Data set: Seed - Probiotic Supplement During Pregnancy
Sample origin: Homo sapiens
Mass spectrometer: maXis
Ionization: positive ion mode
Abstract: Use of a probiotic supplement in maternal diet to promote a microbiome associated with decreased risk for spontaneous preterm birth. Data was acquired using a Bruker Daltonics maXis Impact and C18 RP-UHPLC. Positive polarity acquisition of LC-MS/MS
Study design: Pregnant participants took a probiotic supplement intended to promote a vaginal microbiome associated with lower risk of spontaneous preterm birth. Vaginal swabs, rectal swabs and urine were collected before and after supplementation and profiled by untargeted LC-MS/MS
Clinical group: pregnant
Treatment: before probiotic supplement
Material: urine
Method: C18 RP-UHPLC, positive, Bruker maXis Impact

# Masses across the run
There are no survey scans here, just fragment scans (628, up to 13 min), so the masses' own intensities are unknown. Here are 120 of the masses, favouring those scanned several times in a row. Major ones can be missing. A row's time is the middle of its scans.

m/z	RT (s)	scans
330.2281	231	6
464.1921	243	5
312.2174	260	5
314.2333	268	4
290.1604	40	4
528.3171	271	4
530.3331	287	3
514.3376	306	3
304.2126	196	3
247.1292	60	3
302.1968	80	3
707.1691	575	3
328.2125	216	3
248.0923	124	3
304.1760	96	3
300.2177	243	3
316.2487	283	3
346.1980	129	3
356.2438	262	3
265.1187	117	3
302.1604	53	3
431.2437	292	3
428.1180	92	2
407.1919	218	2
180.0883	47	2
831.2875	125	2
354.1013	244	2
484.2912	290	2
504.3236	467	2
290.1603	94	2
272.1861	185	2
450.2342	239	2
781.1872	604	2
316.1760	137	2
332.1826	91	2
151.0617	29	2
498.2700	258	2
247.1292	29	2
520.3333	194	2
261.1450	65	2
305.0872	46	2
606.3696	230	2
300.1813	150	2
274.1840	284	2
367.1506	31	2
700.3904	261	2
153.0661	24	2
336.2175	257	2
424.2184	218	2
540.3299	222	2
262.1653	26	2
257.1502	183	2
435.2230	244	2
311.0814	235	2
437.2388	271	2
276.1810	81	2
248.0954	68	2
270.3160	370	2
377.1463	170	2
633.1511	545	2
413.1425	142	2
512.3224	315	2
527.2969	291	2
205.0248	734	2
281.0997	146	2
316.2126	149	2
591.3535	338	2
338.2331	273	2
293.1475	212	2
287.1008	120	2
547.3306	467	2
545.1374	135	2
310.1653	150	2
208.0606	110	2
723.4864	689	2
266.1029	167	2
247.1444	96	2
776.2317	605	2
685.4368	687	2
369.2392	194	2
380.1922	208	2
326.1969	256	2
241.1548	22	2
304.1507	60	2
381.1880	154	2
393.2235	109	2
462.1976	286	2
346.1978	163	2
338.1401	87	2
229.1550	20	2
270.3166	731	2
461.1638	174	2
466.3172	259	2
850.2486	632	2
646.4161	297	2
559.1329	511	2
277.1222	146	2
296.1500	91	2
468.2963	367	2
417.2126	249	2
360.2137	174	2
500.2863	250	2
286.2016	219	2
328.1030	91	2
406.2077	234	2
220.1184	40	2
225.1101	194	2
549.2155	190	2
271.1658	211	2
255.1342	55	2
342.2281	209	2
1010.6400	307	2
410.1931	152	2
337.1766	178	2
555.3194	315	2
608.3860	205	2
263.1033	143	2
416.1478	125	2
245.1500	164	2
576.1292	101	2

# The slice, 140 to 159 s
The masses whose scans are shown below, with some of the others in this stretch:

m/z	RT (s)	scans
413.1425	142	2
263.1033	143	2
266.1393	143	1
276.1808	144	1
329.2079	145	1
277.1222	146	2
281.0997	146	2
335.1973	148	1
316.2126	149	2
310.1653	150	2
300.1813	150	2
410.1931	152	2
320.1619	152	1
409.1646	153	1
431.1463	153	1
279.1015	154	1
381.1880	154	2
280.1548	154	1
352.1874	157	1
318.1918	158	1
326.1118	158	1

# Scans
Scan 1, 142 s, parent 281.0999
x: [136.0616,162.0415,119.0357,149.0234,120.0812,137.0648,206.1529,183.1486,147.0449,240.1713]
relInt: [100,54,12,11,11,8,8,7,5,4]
Likely formula C10H12N6O4 ([M+H]+, ion C10H13N6O4+). Confidence 0.94.
Annotated peaks:
119.0357: C5H3N4+
162.0415: C6H4N5O+

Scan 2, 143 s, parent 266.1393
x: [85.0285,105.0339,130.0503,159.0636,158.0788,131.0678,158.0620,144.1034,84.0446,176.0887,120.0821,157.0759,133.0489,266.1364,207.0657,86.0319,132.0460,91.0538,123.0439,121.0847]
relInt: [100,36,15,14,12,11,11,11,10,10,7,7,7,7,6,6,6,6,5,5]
Ion formula C14H20NO4+; adduct and structure open. A better scan would help confirm this. Confidence 0.97.
Annotated peaks:
84.0446: C4H6NO+
85.0285: C4H5O2+
91.0538: C7H7+
105.0339: C7H5O+
123.0439: C7H7O2+
130.0503: C5H8NO3+
133.0489: C5H9O4+
207.0657: C11H11O4+ (C3H9N lost)
266.1364: precursor

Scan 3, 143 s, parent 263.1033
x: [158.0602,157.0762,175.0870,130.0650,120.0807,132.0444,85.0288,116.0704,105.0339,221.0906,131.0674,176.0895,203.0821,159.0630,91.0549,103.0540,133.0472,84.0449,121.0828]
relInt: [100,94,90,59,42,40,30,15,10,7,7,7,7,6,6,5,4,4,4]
Likely formula C13H14N2O4 ([M+H]+, ion C13H15N2O4+). Confidence 0.97.
Annotated peaks:
84.0449: C4H6NO+
85.0288: C4H5O2+
91.0549: C7H7+
103.0540: C8H7+
105.0339: C7H5O+
116.0704: C5H10NO2+
120.0807: C8H10N+
130.0650: C9H8N+
132.0444: C8H6NO+
157.0762: C10H9N2+
158.0602: C10H8NO+
175.0870: C10H11N2O+ (C3H4O3 lost)
203.0821: C11H11N2O2+ (C2H4O2 lost)

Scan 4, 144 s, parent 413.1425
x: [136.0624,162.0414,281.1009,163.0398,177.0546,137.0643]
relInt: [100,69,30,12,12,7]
Level 3: C15H20N6O8 | [M+H]+ | N6-Threonylcarbamoyladenosine or isomer | CC(O)C(NC(=O)Nc1ncnc2c1ncn2C1OC(CO)C(O)C1O)C(=O)O. Belongs to Nucleosides, nucleotides, and analogues / Purine nucleosides.
Annotated peaks:
136.0624: C5H6N5+
162.0414: C6H4N5O+
163.0398: C9H7O3+
281.1009: C12H15N3O5+•

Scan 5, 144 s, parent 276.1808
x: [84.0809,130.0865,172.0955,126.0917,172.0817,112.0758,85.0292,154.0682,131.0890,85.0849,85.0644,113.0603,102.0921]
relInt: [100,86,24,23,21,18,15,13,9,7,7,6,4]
Ion formula probably C13H26NO5+. Confidence 0.59.
Annotated peaks:
84.0809: C5H10N+
85.0292: C4H5O2+
85.0644: C5H9O+
102.0921: C5H12NO+
112.0758: C6H10NO+
113.0603: C6H9O2+
126.0917: C7H12NO+
130.0865: C6H12NO2+

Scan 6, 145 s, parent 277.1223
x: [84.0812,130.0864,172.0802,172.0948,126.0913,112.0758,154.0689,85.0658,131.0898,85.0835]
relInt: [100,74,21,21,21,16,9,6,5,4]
Likely formula C11H20N2O4S ([M+H]+, ion C11H21N2O4S+). Confidence 0.96. Class: Carboxylic acids and derivatives.
Annotated peaks:
84.0812: C5H10N+
85.0658: C5H9O+
112.0758: C6H10NO+
126.0913: C7H12NO+
130.0864: C6H12NO2+
154.0689: C8H12NS+
172.0802: C8H14NOS+
Possible structures for C11H20N2O4S [M+H]+ (probability):
CC(=O)NC(CCCCNC(=O)CCS)C(=O)O (in silico) (14%)
not listed (86%)

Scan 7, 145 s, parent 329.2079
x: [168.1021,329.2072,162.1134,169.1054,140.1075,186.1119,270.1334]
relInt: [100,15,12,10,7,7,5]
Likely formula C16H28N2O5 ([M+H]+, ion C16H29N2O5+). Confidence 0.82.
Annotated peaks:
140.1075: C8H14NO+
162.1134: C7H16NO3+
168.1021: C9H14NO2+
186.1119: C9H16NO3+
270.1334: C13H20NO5+ (C3H9N lost)
329.2072: precursor
Possible structures for C16H28N2O5 [M+H]+ (probability):
C[N+](C)(C)CC(CC(=O)[O-])OC(=O)CCC(=O)N1CCCCC1 (in silico) (18%)
not listed (82%)

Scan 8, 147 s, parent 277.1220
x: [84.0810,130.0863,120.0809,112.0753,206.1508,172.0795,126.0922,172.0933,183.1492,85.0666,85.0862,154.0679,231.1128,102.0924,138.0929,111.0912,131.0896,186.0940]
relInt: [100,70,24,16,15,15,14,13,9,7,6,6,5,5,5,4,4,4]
Likely formula C11H20N2O4S ([M+H]+, ion C11H21N2O4S+). Confidence 0.95.
Annotated peaks:
84.0810: C5H10N+
102.0924: C5H12NO+
111.0912: C6H11N2+
112.0753: C6H10NO+
120.0809: C8H10N+
126.0922: C7H12NO+
130.0863: C6H12NO2+
154.0679: C8H12NS+
172.0795: C8H14NOS+
183.1492: C10H19N2O+ (CH2O3S lost)
Possible structures for C11H20N2O4S [M+H]+ (probability):
CC(=O)NC(CCCCNC(=O)CCS)C(=O)O (in silico) (14%)
not listed (86%)

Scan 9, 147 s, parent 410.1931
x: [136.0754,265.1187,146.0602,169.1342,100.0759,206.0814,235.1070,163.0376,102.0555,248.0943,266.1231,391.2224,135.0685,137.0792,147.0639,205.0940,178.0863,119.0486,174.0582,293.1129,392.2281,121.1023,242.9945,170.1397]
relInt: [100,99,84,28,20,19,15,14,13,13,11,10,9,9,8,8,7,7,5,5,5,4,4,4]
Likely formula C19H27N3O7 ([M+H]+, ion C19H28N3O7+). Confidence 0.79.
Annotated peaks:
100.0759: C5H10NO+
102.0555: C4H8NO2+
119.0486: C8H7O+
121.1023: C9H13+
136.0754: C8H10NO+
146.0602: C9H8NO+
163.0376: C7H5N3O2+•
169.1342: C9H17N2O+
178.0863: C10H12NO2+
206.0814: C11H12NO3+
248.0943: C16H12N2O+•
265.1187: C13H17N2O4+
293.1129: C14H17N2O5+
Possible structures for C19H27N3O7 [M+H]+ (probability):
Glu-Tyr-Val, CC(C)C(NC(=O)C(Cc1ccc(O)cc1)NC(=O)C(N)CCC(=O)O)C(=O)O (20%)
Tyr-Glu-Val, CC(C)C(NC(=O)C(CCC(=O)O)NC(=O)C(N)Cc1ccc(O)cc1)C(=O)O (9%)
not listed (71%)

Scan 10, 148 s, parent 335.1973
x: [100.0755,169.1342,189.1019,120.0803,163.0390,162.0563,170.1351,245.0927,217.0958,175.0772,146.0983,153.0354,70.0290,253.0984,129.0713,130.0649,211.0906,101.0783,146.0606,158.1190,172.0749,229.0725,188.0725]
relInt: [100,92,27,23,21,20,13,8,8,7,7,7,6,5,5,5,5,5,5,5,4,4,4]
Likely formula C18H26N2O4 ([M+H]+, ion C18H27N2O4+). Confidence 0.70.
Annotated peaks:
70.0290: C3H4NO+
100.0755: C5H10NO+
120.0803: C8H10N+
130.0649: C9H8N+
146.0606: C9H8NO+
163.0390: C9H7O3+
169.1342: C9H17N2O+
189.1019: C11H13N2O+

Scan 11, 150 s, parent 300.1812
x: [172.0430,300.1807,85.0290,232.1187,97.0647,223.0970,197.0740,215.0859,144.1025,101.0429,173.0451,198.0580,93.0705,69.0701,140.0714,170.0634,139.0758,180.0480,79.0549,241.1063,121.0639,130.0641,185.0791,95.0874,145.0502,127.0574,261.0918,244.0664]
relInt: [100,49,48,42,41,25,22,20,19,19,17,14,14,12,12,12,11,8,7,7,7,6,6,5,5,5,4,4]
[M+H]+ of CAR 8:2;O, C15H25NO5 (rule-based lipid annotation). Only the carbons, unsaturation and extra oxygens of the chain are known.
Annotated peaks:
69.0701: C5H9+
79.0549: C6H7+
85.0290: C4H5O2+
93.0705: C7H9+
97.0647: C6H9O+
139.0758: C8H11O2+
140.0714: C7H10NO2+
144.1025: C7H14NO2+
145.0502: C6H9O4+
223.0970: C12H15O4+
232.1187: C10H18NO5+ (C5H8 lost)
300.1807: precursor

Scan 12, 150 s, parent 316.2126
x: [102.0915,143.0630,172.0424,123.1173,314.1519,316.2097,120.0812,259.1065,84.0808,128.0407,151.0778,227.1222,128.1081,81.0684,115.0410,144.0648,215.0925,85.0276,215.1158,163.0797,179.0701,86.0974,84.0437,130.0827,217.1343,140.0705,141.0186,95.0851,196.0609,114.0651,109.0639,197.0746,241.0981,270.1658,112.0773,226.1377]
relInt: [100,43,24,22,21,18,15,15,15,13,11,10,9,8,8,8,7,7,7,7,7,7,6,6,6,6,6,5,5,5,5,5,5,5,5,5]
Ion formula probably C16H30NO5+. Confidence 0.55.
Annotated peaks:
84.0437: C4H6NO+
84.0808: C5H10N+
85.0276: C4H5O2+
86.0974: C5H12N+
95.0851: C7H11+
102.0915: C5H12NO+
120.0812: C8H10N+
123.1173: C9H15+
128.1081: C7H14NO+
140.0705: C7H10NO2+
141.0186: C6H5O4+
215.0925: C10H15O5+
316.2097: precursor

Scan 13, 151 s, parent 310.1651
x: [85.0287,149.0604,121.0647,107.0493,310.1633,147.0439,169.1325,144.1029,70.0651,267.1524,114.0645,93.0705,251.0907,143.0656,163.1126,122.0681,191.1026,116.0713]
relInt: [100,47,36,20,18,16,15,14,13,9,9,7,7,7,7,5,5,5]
Ion formula C16H24NO5+; adduct and structure open. Confidence 0.94.
Annotated peaks:
70.0651: C4H8N+
85.0287: C4H5O2+
93.0705: C7H9+
107.0493: C7H7O+
116.0713: C5H10NO2+
121.0647: C8H9O+
144.1029: C7H14NO2+
147.0439: C9H7O2+
149.0604: C9H9O2+
163.1126: C11H15O+
310.1633: precursor

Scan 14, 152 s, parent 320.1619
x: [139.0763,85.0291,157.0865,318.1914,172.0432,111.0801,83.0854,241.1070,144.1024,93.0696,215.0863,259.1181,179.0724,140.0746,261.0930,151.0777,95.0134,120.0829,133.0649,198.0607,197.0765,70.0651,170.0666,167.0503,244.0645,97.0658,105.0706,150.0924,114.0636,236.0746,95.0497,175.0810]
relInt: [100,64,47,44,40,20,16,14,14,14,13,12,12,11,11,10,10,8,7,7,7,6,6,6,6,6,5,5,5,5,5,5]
Low-mass fragments fit 157.0865 C8H13O3+, 144.1024 C7H14NO2+, 93.0696 C7H9+, 83.0854 C6H11+, 70.0651 C4H8N+.

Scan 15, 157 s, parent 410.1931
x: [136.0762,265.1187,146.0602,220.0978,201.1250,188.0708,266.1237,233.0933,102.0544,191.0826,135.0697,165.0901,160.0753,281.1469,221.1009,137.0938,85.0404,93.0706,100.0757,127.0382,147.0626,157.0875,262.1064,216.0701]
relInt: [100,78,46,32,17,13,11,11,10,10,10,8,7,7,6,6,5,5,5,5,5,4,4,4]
Likely formula C19H27N3O7 ([M+H]+, ion C19H28N3O7+). Confidence 0.98.
Annotated peaks:
85.0404: C3H5N2O+
93.0706: C7H9+
100.0757: C5H10NO+
102.0544: C4H8NO2+
136.0762: C8H10NO+
146.0602: C9H8NO+
160.0753: C10H10NO+
188.0708: C11H10NO2+
191.0826: C10H11N2O2+
220.0978: C12H14NO3+
233.0933: C12H13N2O3+
265.1187: C13H17N2O4+
Possible structures for C19H27N3O7 [M+H]+ (probability):
COC(=O)CC(N)C(=O)NC(Cc1ccc(O)cc1)C(=O)NC(C(=O)O)C(C)C (in silico) (14%)
Tyr-Glu-Val, CC(C)C(NC(=O)C(CCC(=O)O)NC(=O)C(N)Cc1ccc(O)cc1)C(=O)O (4%)
COC(=O)CC(NC(=O)C(N)Cc1ccc(O)cc1)C(=O)NC(C(=O)O)C(C)C (in silico) (4%)
not listed (78%)

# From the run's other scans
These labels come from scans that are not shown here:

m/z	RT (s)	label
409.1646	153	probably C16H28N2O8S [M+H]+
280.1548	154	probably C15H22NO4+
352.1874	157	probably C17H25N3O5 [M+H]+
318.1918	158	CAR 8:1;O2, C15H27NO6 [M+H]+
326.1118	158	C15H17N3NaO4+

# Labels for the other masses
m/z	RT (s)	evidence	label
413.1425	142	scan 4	tentatively N6-Threonylcarbamoyladenosine or an isomer, C15H20N6O8 [M+H]+
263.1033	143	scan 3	probably C13H14N2O4 [M+H]+
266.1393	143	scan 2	probably C14H20NO4+
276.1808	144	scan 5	tentatively C13H26NO5+
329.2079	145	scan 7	probably C16H28N2O5 [M+H]+
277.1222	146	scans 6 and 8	probably C11H20N2O4S [M+H]+
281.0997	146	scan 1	probably C10H12N6O4 [M+H]+
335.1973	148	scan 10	probably C18H26N2O4 [M+H]+
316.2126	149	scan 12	tentatively C16H30NO5+
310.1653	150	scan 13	C16H24NO5+
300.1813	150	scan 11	CAR 8:2;O, C15H25NO5 [M+H]+
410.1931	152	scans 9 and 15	probably C19H27N3O7 [M+H]+
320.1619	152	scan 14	unassigned
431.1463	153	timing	probably [M+Na]+ of the molecule that gives 409.1646 (C16H28N2O8S)
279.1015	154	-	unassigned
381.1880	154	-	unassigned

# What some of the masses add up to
- At 153 s, 2 masses probably come from one molecule, C16H28N2O8S: 409.1646 [M+H]+ and 431.1463 [M+Na]+.